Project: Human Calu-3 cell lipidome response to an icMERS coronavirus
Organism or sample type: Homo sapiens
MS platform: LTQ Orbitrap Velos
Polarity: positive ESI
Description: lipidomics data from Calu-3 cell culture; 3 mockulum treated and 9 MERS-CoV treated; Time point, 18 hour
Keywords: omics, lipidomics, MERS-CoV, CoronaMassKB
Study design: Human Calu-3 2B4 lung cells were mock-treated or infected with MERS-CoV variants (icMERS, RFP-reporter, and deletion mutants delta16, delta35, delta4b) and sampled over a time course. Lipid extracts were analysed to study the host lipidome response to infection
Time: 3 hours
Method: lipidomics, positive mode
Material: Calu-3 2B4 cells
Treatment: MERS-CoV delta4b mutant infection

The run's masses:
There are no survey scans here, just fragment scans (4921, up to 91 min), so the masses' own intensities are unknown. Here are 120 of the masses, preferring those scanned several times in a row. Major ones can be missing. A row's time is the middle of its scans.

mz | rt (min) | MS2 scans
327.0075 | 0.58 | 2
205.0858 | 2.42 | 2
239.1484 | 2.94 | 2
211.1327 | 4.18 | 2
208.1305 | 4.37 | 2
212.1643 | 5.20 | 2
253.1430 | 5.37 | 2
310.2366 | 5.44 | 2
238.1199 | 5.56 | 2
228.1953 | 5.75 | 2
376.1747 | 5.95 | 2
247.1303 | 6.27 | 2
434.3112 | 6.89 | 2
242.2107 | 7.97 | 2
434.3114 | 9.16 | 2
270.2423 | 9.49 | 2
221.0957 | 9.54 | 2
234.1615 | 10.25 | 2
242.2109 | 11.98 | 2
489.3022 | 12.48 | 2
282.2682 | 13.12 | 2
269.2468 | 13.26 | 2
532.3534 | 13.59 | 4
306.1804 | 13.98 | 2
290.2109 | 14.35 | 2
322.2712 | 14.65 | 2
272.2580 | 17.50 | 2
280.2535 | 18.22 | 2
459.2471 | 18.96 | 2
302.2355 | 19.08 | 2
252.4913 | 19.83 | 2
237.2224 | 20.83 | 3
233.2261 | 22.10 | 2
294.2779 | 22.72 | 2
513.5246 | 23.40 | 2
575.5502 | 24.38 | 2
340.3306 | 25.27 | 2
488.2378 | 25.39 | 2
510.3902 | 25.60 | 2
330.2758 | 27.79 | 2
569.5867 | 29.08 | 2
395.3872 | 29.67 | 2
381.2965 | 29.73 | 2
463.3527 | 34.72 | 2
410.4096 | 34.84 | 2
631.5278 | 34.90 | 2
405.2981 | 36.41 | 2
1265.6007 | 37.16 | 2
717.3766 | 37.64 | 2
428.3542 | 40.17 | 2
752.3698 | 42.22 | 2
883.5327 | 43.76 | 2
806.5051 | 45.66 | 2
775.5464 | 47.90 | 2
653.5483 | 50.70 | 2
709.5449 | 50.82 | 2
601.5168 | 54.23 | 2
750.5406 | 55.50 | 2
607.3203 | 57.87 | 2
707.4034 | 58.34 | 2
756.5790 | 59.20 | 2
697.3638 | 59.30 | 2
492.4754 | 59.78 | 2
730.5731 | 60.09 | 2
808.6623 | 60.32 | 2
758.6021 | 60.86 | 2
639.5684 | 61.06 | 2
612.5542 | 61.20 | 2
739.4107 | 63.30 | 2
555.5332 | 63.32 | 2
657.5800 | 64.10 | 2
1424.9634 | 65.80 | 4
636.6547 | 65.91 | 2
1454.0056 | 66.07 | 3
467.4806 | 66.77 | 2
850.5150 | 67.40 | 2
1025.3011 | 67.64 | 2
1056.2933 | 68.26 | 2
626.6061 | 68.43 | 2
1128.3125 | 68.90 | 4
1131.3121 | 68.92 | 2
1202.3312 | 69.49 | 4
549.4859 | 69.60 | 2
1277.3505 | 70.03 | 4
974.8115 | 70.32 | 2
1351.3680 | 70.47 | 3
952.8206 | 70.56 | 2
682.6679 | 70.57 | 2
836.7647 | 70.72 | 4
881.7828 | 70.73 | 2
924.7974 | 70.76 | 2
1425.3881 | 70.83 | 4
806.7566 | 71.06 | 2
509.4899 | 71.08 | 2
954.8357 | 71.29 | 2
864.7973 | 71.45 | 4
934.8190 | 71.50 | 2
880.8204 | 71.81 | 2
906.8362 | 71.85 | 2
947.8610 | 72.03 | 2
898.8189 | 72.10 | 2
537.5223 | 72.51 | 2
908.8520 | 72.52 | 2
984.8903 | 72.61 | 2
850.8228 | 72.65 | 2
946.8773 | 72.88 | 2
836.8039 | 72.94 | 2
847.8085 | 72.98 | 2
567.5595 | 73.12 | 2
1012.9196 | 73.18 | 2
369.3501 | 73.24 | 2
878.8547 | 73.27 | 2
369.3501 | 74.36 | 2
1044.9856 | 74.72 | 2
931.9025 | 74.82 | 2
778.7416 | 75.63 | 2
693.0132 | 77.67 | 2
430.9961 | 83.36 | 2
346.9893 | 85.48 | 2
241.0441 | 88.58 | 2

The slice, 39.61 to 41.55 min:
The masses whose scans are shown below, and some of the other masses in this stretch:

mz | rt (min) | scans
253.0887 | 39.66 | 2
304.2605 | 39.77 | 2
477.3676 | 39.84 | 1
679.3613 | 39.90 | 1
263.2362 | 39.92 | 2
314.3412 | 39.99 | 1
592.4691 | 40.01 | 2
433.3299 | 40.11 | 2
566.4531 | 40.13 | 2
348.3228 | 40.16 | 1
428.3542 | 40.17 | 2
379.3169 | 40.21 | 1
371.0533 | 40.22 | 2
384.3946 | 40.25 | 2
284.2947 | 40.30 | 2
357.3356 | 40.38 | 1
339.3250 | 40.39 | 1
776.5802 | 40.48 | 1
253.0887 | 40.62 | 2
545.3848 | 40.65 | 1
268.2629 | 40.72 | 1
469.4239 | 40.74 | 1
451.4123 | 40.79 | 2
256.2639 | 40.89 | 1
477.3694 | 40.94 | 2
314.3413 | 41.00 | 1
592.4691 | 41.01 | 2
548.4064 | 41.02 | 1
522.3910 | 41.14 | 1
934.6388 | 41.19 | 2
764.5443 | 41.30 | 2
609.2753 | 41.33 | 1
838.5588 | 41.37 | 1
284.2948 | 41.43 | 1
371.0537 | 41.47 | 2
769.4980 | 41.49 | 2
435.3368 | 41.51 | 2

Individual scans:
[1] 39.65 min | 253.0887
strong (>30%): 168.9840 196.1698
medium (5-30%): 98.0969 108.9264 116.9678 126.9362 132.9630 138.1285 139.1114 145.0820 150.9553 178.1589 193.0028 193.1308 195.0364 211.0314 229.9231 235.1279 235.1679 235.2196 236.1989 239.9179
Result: No annotation.

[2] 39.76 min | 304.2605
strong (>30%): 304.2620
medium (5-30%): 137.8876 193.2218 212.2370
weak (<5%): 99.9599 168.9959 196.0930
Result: The ion is C18H35NNaO+. This ion alone may not settle the call.

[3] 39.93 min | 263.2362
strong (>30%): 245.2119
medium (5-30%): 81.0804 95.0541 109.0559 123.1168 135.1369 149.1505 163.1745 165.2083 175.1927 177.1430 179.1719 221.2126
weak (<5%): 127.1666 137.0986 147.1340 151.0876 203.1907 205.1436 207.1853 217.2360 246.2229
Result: The ion is C18H31O+. This scan alone may not settle the call. Much of the strong signal is not assigned to this ion.

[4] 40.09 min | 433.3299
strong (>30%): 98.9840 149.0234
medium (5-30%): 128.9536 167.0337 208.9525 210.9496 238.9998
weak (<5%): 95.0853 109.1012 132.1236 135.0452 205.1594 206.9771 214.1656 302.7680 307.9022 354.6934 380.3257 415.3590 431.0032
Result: Best ion formula, uncertain: C27H45O4+.
Structure candidates for C27H44O4 [M+H]+, most likely first:
- 2-O-decyl 1-O-nonyl benzene-1,2-dicarboxylate, CCCCCCCCCCOC(=O)c1ccccc1C(=O)OCCCCCCCCC 0.16
- other 0.84
Peak assignments:
- 95.0853 C7H11+
- 149.0234 C8H5O3+
- 167.0337 C8H7O4+

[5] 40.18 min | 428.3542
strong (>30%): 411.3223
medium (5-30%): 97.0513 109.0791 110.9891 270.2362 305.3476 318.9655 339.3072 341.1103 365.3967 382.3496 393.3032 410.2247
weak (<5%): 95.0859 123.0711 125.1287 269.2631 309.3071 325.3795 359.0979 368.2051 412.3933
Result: The ion is C25H50NO2S+. This scan alone may not settle the call.

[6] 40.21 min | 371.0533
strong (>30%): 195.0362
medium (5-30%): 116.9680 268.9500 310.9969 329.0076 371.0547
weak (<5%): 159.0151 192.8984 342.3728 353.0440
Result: Likely metal adduct ion. This scan alone may not settle the call.

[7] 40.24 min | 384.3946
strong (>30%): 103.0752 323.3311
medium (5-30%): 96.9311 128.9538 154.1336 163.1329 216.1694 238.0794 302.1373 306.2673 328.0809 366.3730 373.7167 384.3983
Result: By mass alone: 163.1329 C8H19O3+, 154.1336 C8H16N3+, 103.0752 C5H11O2+.

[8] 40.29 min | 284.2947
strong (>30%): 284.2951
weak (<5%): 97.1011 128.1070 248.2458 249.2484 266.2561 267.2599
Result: Best ion formula, uncertain: C18H38NO+. This scan alone may not settle the call.

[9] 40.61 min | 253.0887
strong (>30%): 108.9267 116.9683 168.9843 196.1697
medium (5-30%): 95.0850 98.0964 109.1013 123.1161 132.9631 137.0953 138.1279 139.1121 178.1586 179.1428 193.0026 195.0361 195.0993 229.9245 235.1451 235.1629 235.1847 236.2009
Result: By mass alone: 139.1121 C9H15O+, 109.1013 C8H13+, 95.0850 C7H11+.

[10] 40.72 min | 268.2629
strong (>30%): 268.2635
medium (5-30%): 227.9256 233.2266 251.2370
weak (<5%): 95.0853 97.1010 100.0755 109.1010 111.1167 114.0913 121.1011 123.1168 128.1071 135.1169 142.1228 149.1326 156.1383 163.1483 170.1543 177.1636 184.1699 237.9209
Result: Probably FA 17:1 amide, C17H33NO, as [M+H]+.
Peak assignments:
- 95.0853 C7H11+
- 97.1010 C7H13+
- 100.0755 C5H10NO+
- 109.1010 C8H13+
- 111.1167 C8H15+
- 114.0913 C6H12NO+
- 121.1011 C9H13+
- 123.1168 C9H15+
- 128.1071 C7H14NO+
- 135.1169 C10H15+
- 142.1228 C8H16NO+
- 156.1383 C9H18NO+
- 170.1543 C10H20NO+ loss of C7H14
- 184.1699 C11H22NO+ loss of C6H12
- 233.2266 C17H29+ loss of H2O + NH3
- 251.2370 C17H31O+ loss of NH3
- 268.2635 C17H34NO+ (precursor)

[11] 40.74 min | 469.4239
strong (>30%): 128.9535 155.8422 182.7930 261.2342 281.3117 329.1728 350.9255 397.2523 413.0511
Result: Best ion formula, uncertain: C29H57O4+. This ion alone may not settle the call.

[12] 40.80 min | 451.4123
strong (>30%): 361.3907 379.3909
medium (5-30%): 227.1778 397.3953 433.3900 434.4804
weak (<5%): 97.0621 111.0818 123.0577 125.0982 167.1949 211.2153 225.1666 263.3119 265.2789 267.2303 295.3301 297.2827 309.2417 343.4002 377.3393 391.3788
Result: The ion is C29H55O3+. This scan alone may not settle the call.

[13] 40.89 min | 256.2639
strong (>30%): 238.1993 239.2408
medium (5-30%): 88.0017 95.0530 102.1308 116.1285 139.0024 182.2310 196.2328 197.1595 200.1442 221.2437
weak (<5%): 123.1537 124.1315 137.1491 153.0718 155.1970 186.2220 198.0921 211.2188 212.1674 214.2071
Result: Best ion formula, uncertain: C16H34NO+. This scan alone may not settle the call. Much of the strong signal is not assigned to this ion.

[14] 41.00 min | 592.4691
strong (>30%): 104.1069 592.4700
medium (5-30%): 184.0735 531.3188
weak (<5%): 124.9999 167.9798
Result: Likely formula C32H66NO6P ([M+H]+, ion C32H67NO6P+). Class: Glycerophospholipids.
Peak assignments:
- 104.1069 C5H14NO+
- 184.0735 C5H15NO4P+
- 592.4700 C32H67NO6P+ (precursor)

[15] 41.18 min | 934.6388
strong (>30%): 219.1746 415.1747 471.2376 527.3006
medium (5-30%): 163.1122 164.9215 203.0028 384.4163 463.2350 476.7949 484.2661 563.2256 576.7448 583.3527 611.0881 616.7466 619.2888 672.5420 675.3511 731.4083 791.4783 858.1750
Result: [M+NH4]+ of C56H84O10; best candidate, uncertain: CC(C)(C)c1cc(CCC(=O)OCC(CO)(COC(=O)CCc2cc(C(C)(C)C)c(O)c(C(C)(C)C)c2)COC(=O)CCc2cc(C(C)(C)C)c(O)c(C(C)(C)C)c2)cc(C(C)(C)C)c1O.
Structure candidates for C56H84O10 [M+NH4]+, most likely first:
- CC(C)(C)c1cc(CCC(=O)OCC(CO)(COC(=O)CCc2cc(C(C)(C)C)c(O)c(C(C)(C)C)c2)COC(=O)CCc2cc(C(C)(C)C)c(O)c(C(C)(C)C)c2)cc(C(C)(C)C)c1O 0.66
- other 0.34
Peak assignments:
- 163.1122 C11H15O+
- 219.1746 C15H23O+
- 415.1747 C23H27O7+
- 471.2376 C27H35O7+
- 527.3006 C31H43O7+
- 672.5420 C38H74NO8+

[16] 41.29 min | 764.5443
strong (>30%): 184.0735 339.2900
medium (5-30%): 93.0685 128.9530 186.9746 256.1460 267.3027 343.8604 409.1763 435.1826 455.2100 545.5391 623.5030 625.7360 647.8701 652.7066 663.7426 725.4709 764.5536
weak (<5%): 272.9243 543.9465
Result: Best ion formula, uncertain: C40H79NO10P+. This scan alone may not settle the call.
Peak assignments:
- 184.0735 C5H15NO4P+
- 339.2900 C21H39O3+
- 409.1763 C21H30O6P+
- 623.5030 C34H72O7P+

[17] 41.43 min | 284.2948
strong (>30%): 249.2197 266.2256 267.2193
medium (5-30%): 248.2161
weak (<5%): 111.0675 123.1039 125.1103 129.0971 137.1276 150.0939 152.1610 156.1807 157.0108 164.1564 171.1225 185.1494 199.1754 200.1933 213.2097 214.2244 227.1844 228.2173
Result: Best ion formula, uncertain: C18H38NO+. This scan alone may not settle the call. Much of the strong signal is not assigned to this ion.

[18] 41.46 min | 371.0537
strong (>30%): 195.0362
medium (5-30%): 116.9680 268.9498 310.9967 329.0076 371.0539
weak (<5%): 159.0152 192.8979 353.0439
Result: Likely metal adduct ion.

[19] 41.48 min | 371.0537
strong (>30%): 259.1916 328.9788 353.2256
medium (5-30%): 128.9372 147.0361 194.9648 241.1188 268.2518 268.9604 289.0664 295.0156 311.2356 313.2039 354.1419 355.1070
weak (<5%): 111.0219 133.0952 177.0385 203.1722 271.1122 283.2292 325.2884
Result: Likely metal adduct ion. This scan alone may not settle the call.

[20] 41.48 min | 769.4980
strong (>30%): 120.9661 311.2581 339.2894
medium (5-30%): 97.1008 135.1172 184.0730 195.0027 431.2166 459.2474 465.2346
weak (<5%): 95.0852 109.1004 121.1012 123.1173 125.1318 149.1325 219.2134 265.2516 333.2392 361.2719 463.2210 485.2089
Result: Best ion formula, uncertain: C40H75NaO10P+. Class: Glycerophospholipids.
Peak assignments:
- 95.0852 C7H11+
- 97.1008 C7H13+
- 121.1012 C9H13+
- 135.1172 C10H15+
- 195.0027 C3H9NaO6P+
- 311.2581 C19H35O3+
- 333.2392 C19H34NaO3+
- 339.2894 C21H39O3+
- 361.2719 C21H38NaO3+
- 431.2166 C19H37NaO7P+
- 459.2474 C21H41NaO7P+

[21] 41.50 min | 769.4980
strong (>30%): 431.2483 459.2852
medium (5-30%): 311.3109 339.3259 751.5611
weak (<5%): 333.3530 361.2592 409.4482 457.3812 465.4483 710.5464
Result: Best ion formula, uncertain: C40H75NaO10P+. This ion alone may not settle the call.

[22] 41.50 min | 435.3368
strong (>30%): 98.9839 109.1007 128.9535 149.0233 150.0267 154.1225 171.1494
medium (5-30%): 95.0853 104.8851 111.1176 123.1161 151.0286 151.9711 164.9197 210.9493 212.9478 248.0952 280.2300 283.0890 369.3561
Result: By mass alone: 171.1494 C9H19N2O+, 111.1176 C8H15+, 109.1007 C8H13+, 95.0853 C7H11+.

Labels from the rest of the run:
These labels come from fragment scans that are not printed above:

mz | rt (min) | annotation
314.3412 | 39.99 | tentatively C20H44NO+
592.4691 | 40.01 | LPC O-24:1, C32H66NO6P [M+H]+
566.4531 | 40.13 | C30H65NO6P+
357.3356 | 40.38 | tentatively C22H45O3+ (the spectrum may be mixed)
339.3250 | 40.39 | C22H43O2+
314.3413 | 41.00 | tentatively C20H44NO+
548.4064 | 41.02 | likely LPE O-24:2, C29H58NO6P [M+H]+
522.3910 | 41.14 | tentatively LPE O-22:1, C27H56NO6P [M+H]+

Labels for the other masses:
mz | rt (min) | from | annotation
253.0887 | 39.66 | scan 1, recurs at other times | unlabelled (perhaps background, or a peak's tail)
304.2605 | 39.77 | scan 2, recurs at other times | probably C18H35NNaO+ (perhaps background, or a peak's tail)
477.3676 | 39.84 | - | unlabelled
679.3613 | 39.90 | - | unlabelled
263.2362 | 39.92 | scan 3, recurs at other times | probably C18H31O+ (the spectrum may be mixed) (perhaps background, or a peak's tail)
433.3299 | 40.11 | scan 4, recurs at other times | tentatively C27H45O4+ (perhaps background, or a peak's tail)
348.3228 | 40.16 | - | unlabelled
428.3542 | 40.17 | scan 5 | probably C25H50NO2S+
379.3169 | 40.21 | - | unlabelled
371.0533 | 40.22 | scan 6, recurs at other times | probably a metal adduct ion (perhaps background, or a peak's tail)
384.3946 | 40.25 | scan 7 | unlabelled
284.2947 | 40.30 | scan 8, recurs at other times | tentatively C18H38NO+ (perhaps background, or a peak's tail)
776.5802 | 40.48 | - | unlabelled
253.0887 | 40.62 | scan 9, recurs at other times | unlabelled (perhaps background, or a peak's tail)
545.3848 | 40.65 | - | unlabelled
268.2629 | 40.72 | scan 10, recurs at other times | likely FA 17:1 amide, C17H33NO [M+H]+, usually a lab contaminant (perhaps background, or a peak's tail)
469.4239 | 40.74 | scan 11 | tentatively C29H57O4+
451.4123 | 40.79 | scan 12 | probably C29H55O3+
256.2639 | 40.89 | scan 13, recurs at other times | tentatively C16H34NO+ (the spectrum may be mixed) (perhaps background, or a peak's tail)
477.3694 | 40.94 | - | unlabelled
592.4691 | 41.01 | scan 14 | probably C32H66NO6P [M+H]+
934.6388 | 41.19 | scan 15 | tentatively CC(C)(C)c1cc(CCC(=O)OCC(CO)(COC(=O)CCc2cc(C(C)(C)C)c(O)c(C(C)(C)C)c2)COC(=O)CCc2cc(C(C)(C)C)c(O)c(C(C)(C)C)c2)cc(C(C)(C)C)c1O, C56H84O10 [M+NH4]+, usually a lab contaminant
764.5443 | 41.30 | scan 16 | tentatively C40H79NO10P+
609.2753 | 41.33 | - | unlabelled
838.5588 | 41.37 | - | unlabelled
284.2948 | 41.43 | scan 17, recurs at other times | tentatively C18H38NO+ (the spectrum may be mixed) (perhaps background, or a peak's tail)
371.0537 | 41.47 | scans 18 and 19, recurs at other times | probably a metal adduct ion (perhaps background, or a peak's tail)
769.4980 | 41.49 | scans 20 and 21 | tentatively C40H75NaO10P+
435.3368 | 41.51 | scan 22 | unlabelled